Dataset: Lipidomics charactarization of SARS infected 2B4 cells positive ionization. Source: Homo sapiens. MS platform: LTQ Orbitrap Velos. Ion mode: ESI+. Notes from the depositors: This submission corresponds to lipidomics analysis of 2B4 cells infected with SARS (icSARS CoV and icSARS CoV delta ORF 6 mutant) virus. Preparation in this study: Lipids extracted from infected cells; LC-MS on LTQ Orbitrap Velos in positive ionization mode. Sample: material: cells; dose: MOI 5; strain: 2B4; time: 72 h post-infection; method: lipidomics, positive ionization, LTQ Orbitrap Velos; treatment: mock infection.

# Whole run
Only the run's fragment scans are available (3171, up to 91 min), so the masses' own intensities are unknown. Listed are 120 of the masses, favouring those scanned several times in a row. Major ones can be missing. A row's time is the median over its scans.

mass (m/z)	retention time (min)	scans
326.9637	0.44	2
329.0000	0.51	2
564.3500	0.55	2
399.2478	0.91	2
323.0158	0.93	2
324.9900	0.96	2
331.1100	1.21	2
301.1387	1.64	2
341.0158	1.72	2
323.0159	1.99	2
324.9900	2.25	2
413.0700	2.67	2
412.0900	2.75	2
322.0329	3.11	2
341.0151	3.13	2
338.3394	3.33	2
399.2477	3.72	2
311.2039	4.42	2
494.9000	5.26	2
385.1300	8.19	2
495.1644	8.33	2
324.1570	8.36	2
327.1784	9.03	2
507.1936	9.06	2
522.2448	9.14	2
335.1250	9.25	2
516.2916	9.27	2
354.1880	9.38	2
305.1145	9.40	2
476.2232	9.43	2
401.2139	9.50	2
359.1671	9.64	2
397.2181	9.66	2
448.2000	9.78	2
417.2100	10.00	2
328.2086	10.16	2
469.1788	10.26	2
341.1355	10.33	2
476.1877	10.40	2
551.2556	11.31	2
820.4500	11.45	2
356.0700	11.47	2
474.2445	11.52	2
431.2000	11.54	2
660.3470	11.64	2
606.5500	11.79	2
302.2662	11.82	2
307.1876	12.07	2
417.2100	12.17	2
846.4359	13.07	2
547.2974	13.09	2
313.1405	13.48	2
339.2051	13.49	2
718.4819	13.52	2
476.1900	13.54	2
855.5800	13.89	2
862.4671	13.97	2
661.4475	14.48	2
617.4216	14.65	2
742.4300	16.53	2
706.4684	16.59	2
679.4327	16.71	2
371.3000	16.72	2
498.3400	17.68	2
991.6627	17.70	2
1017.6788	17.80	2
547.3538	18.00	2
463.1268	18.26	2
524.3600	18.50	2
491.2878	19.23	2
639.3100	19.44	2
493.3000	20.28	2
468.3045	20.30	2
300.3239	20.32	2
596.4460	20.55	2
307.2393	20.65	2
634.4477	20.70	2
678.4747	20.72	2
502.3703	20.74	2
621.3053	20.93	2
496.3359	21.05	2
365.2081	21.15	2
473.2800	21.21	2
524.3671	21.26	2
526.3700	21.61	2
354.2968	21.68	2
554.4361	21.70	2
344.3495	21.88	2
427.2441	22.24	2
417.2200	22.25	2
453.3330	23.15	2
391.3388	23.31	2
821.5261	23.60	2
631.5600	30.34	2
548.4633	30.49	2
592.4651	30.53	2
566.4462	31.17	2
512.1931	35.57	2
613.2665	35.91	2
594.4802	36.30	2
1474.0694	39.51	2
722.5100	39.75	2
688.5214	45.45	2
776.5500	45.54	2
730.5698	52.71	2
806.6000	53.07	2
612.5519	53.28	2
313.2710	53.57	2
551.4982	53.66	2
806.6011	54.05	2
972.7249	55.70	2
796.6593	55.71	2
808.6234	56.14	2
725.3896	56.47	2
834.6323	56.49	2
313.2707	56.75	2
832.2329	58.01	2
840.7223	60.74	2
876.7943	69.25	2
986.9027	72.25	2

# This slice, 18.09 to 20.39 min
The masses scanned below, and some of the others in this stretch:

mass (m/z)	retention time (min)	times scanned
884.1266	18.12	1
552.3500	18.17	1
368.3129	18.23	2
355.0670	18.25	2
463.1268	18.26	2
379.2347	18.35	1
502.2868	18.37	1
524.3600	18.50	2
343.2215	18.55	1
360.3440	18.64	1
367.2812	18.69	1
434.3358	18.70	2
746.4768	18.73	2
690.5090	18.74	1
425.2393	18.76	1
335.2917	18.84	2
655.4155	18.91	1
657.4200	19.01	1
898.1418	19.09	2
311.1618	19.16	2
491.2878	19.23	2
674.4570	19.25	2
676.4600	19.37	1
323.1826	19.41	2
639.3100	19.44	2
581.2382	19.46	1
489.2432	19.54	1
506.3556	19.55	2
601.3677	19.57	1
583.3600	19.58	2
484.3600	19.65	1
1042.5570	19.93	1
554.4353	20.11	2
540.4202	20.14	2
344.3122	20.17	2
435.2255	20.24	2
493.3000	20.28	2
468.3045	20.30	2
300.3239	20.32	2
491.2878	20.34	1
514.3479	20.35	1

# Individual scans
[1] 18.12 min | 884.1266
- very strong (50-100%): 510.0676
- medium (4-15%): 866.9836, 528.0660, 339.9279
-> Tentative composition C25H41N7O20P3S+. Confidence 0.67.
Chance of each structure for C25H40N7O20P3S [M+H]+:
  malyl-CoA, CC(C)(COP(=O)(O)OP(=O)(O)OCC1OC(n2cnc3c(N)ncnc32)C(O)C1OP(=O)(O)O)C(O)C(=O)NCCC(=O)NCCSC(=O)CC(O)C(=O)O: 0.26
  other: 0.74

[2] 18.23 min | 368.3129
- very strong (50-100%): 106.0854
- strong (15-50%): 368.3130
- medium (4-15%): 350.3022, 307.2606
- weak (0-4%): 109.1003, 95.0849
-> A weak lead: FA 18:2 amide of diethanolamine, C22H41NO3, [M+H]+. Confidence 0.55.
Peak formulas, by exact mass:
  m/z 106.0854 C4H12NO2+
  m/z 307.2606 C20H35O2+ (C2H7NO lost)
  m/z 350.3022 C22H40NO2+ (H2O lost)
  m/z 368.3130 precursor

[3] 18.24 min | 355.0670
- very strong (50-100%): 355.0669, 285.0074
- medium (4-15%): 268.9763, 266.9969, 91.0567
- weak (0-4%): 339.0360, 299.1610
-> Reads as siloxane background ion. Confidence 0.95.

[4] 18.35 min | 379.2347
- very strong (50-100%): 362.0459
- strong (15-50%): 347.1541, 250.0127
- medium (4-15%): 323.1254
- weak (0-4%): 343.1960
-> Tentative composition C24H31N2O2+. This scan alone may not settle the call. Much of the strong signal is not assigned to this ion.

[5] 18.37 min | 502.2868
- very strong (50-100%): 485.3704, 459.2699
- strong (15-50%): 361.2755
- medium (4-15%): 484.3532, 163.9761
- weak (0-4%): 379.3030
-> The ion is C23H46NNaO7P+. This scan alone may not settle the call.

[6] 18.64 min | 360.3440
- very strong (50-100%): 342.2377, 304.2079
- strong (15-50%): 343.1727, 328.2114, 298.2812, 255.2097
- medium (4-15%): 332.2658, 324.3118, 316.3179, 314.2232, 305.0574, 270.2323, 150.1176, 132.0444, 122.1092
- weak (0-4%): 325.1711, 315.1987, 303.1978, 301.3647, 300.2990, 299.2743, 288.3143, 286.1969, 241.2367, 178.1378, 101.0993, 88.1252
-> Tentative composition C21H46NO3+.

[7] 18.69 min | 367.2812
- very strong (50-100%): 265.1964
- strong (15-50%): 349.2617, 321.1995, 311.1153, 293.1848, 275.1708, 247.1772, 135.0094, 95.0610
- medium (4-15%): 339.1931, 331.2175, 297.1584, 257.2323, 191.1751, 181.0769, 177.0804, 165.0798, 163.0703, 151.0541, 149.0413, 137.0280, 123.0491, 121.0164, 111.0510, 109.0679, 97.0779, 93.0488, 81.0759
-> Tentative composition C22H39O4+. This scan alone may not settle the call.

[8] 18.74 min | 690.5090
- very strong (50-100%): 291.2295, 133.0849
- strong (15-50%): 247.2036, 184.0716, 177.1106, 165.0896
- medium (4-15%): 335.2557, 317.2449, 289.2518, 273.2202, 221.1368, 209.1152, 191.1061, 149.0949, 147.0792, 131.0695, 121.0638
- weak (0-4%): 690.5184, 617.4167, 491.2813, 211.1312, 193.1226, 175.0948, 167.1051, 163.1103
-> C37H72NO10+; most likely C37H68O10 as [M+NH4]+. No structure assigned. Confidence 0.98.
Chance of each structure for C37H68O10 [M+NH4]+:
  CCCCCCCCCc1ccc(OCCOCCOCCOCCOCCOCCOCCOCCOCCOCCCC)cc1: 0.13
  CCCCCCCCCc1ccc(OCCOCCOCCOCCOCCOCCOCCOCCOCCOC(C)(C)C)cc1 (in silico): 0.07
  other: 0.80
Peak formulas, by exact mass:
  m/z 121.0638 C8H9O+
  m/z 131.0695 C6H11O3+
  m/z 147.0792 C10H11O+
  m/z 149.0949 C10H13O+
  m/z 165.0896 C10H13O2+
  m/z 191.1061 C12H15O2+
  m/z 209.1152 C12H17O3+
  m/z 247.2036 C17H27O+
  m/z 273.2202 C19H29O+
  m/z 291.2295 C19H31O2+
  m/z 317.2449 C21H33O2+
  m/z 335.2557 C21H35O3+

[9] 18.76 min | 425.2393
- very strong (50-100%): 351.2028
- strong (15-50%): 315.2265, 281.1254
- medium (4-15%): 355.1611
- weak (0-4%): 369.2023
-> Ranked ion formulas (unconfirmed): C25H33N2O4+ 0.46. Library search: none.

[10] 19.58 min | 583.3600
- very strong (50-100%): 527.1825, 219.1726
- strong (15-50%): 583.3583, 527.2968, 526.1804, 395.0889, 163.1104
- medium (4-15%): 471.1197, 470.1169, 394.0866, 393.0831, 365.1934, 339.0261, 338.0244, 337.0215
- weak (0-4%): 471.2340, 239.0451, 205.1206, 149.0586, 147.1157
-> Mass differences fit C4H8 to 527.2968. Low-mass fragments fit 163.1104 C11H15O+. No confident formula. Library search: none.

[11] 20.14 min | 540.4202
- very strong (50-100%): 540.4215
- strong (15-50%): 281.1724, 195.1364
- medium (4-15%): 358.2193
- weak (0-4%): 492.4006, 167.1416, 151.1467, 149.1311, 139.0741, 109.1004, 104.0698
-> Tentative composition C31H58NO6+. Confidence 0.67.
Peak formulas, by exact mass:
  m/z 104.0698 C4H10NO2+
  m/z 109.1004 C8H13+
  m/z 139.0741 C8H11O2+
  m/z 149.1311 C11H17+
  m/z 151.1467 C11H19+
  m/z 167.1416 C11H19O+
  m/z 195.1364 C12H19O2+
  m/z 281.1724 C16H25O4+
  m/z 358.2193 C18H32NO6+ (C13H26 lost)
  m/z 492.4006 C30H54NO4+ (CH4O2 lost)
  m/z 540.4215 precursor

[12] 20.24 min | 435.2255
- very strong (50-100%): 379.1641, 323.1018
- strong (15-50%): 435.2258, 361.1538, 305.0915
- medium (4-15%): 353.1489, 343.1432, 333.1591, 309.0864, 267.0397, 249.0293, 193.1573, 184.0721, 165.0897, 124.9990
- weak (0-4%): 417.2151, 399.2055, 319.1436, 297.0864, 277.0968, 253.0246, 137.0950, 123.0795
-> Mass differences fit C4H8 to 379.1641. Ranked ion formulas (unconfirmed): C24H36O5P+ 0.44. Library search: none.

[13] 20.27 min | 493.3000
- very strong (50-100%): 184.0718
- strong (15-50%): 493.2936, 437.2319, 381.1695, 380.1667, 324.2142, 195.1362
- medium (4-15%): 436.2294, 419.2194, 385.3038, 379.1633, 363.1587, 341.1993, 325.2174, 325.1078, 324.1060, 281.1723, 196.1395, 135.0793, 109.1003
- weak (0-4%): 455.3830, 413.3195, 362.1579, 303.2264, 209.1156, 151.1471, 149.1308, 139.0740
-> Low-mass fragments fit 135.0793 C9H11O+, 109.1003 C8H13+. Ranked ion formulas (unconfirmed): C23H46N2O7P+ 0.37; C28H42N2NaO4+ 0.10. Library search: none.

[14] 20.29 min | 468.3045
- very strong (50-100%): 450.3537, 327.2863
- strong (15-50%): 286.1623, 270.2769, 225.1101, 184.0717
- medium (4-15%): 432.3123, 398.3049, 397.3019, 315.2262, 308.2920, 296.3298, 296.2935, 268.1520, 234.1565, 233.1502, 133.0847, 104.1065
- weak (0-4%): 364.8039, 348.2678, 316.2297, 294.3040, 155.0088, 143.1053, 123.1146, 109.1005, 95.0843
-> The ion is C22H47NO7P+. Confidence 0.98.
Peak formulas, by exact mass:
  m/z 104.1065 C5H14NO+
  m/z 133.0847 C6H13O3+
  m/z 184.0717 C5H15NO4P+
  m/z 225.1101 C12H17O4+
  m/z 270.2769 C17H36NO+ (C5H11O6P lost)
  m/z 296.2935 C19H38NO+ (C3H9O6P lost)
  m/z 296.3298 C20H42N+ (C2H5O7P lost)
  m/z 308.2920 C20H38NO+
  m/z 327.2863 C20H39O3+ (C2H8NO4P lost)

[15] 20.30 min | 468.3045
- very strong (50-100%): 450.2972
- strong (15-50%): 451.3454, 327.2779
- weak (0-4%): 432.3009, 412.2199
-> The ion is C22H47NO7P+. This scan alone may not settle the call.

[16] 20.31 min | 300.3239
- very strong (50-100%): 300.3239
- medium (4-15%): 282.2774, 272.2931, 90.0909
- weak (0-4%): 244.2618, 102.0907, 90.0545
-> The ion is C19H42NO+. Confidence 0.97.
Peak formulas, by exact mass:
  m/z 90.0909 C4H12NO+
  m/z 102.0907 C5H12NO+ (C14H30 lost)
  m/z 244.2618 C15H34NO+ (C4H8 lost)
  m/z 272.2931 C17H38NO+ (C2H4 lost)
  m/z 300.3239 precursor

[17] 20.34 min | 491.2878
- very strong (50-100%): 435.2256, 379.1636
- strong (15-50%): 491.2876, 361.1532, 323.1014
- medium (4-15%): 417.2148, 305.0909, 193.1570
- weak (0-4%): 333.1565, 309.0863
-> C28H44O5P+; most likely C28H43O5P as [M+H]+. No structure assigned. Confidence 0.85.
Peak formulas, by exact mass:
  m/z 193.1570 C13H21O+
  m/z 305.0909 C16H18O4P+ (C12H26O lost)
  m/z 323.1014 C16H20O5P+ (C12H24 lost)
  m/z 361.1532 C20H26O4P+ (C8H18O lost)
  m/z 379.1636 C20H28O5P+ (C8H16 lost)
  m/z 417.2148 C24H34O4P+ (C4H10O lost)
  m/z 435.2256 C24H36O5P+ (C4H8 lost)
  m/z 491.2876 precursor

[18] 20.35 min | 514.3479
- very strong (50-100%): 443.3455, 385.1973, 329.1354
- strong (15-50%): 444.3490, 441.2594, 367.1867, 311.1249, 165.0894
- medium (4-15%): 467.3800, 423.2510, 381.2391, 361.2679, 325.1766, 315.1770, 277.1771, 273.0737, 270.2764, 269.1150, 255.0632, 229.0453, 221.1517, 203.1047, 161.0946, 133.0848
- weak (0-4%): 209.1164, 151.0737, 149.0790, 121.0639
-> C31H48NO5+; most likely C31H44O5 as [M+NH4]+. No structure assigned. Confidence 0.77.
Peak formulas, by exact mass:
  m/z 161.0946 C11H13O+
  m/z 165.0894 C10H13O2+
  m/z 203.1047 C13H15O2+
  m/z 221.1517 C14H21O2+
  m/z 255.0632 C15H11O4+
  m/z 269.1150 C17H17O3+
  m/z 270.2764 C17H36NO+
  m/z 273.0737 C15H13O5+
  m/z 277.1771 C17H25O3+
  m/z 325.1766 C21H25O3+ (C10H23NO2 lost)
  m/z 329.1354 C19H21O5+ (C12H27N lost)
  m/z 381.2391 C25H33O3+ (C6H15NO2 lost)
  m/z 385.1973 C23H29O5+ (C8H19N lost)
  m/z 441.2594 C27H37O5+ (C4H11N lost)

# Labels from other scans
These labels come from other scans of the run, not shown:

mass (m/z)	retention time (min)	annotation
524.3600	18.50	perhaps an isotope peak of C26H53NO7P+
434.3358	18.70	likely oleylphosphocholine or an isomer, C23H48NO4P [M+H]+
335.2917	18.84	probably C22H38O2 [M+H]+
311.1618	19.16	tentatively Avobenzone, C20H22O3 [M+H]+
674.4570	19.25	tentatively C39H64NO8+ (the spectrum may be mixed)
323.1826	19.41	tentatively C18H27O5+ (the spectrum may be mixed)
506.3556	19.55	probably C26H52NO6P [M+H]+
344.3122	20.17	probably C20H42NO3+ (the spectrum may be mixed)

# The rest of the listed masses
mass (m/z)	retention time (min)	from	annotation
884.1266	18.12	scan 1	tentatively C25H41N7O20P3S+
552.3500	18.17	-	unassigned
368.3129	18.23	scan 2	tentatively FA 18:2 amide of diethanolamine, C22H41NO3 [M+H]+, usually a lab contaminant
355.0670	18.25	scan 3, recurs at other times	probably a siloxane background ion (perhaps background, or a peak's tail)
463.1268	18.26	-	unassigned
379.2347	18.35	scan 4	tentatively C24H31N2O2+ (the spectrum may be mixed)
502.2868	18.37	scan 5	probably C23H46NNaO7P+
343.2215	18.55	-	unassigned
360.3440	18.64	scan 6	tentatively C21H46NO3+
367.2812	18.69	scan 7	tentatively C22H39O4+
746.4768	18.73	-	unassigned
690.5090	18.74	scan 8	probably C37H68O10 [M+NH4]+
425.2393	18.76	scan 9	unassigned
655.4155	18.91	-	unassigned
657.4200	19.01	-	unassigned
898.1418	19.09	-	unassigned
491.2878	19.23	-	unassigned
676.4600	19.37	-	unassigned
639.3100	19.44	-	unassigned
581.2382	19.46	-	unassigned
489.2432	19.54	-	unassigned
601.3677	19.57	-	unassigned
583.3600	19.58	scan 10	unassigned
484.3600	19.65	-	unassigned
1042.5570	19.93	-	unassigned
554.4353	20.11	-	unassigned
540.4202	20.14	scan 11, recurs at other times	tentatively C31H58NO6+ (perhaps background, or a peak's tail)
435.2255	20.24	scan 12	unassigned
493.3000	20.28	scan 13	unassigned
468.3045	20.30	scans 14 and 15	C22H47NO7P+
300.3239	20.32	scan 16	C19H42NO+
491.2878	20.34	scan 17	probably C28H43O5P [M+H]+
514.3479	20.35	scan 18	probably C31H44O5 [M+NH4]+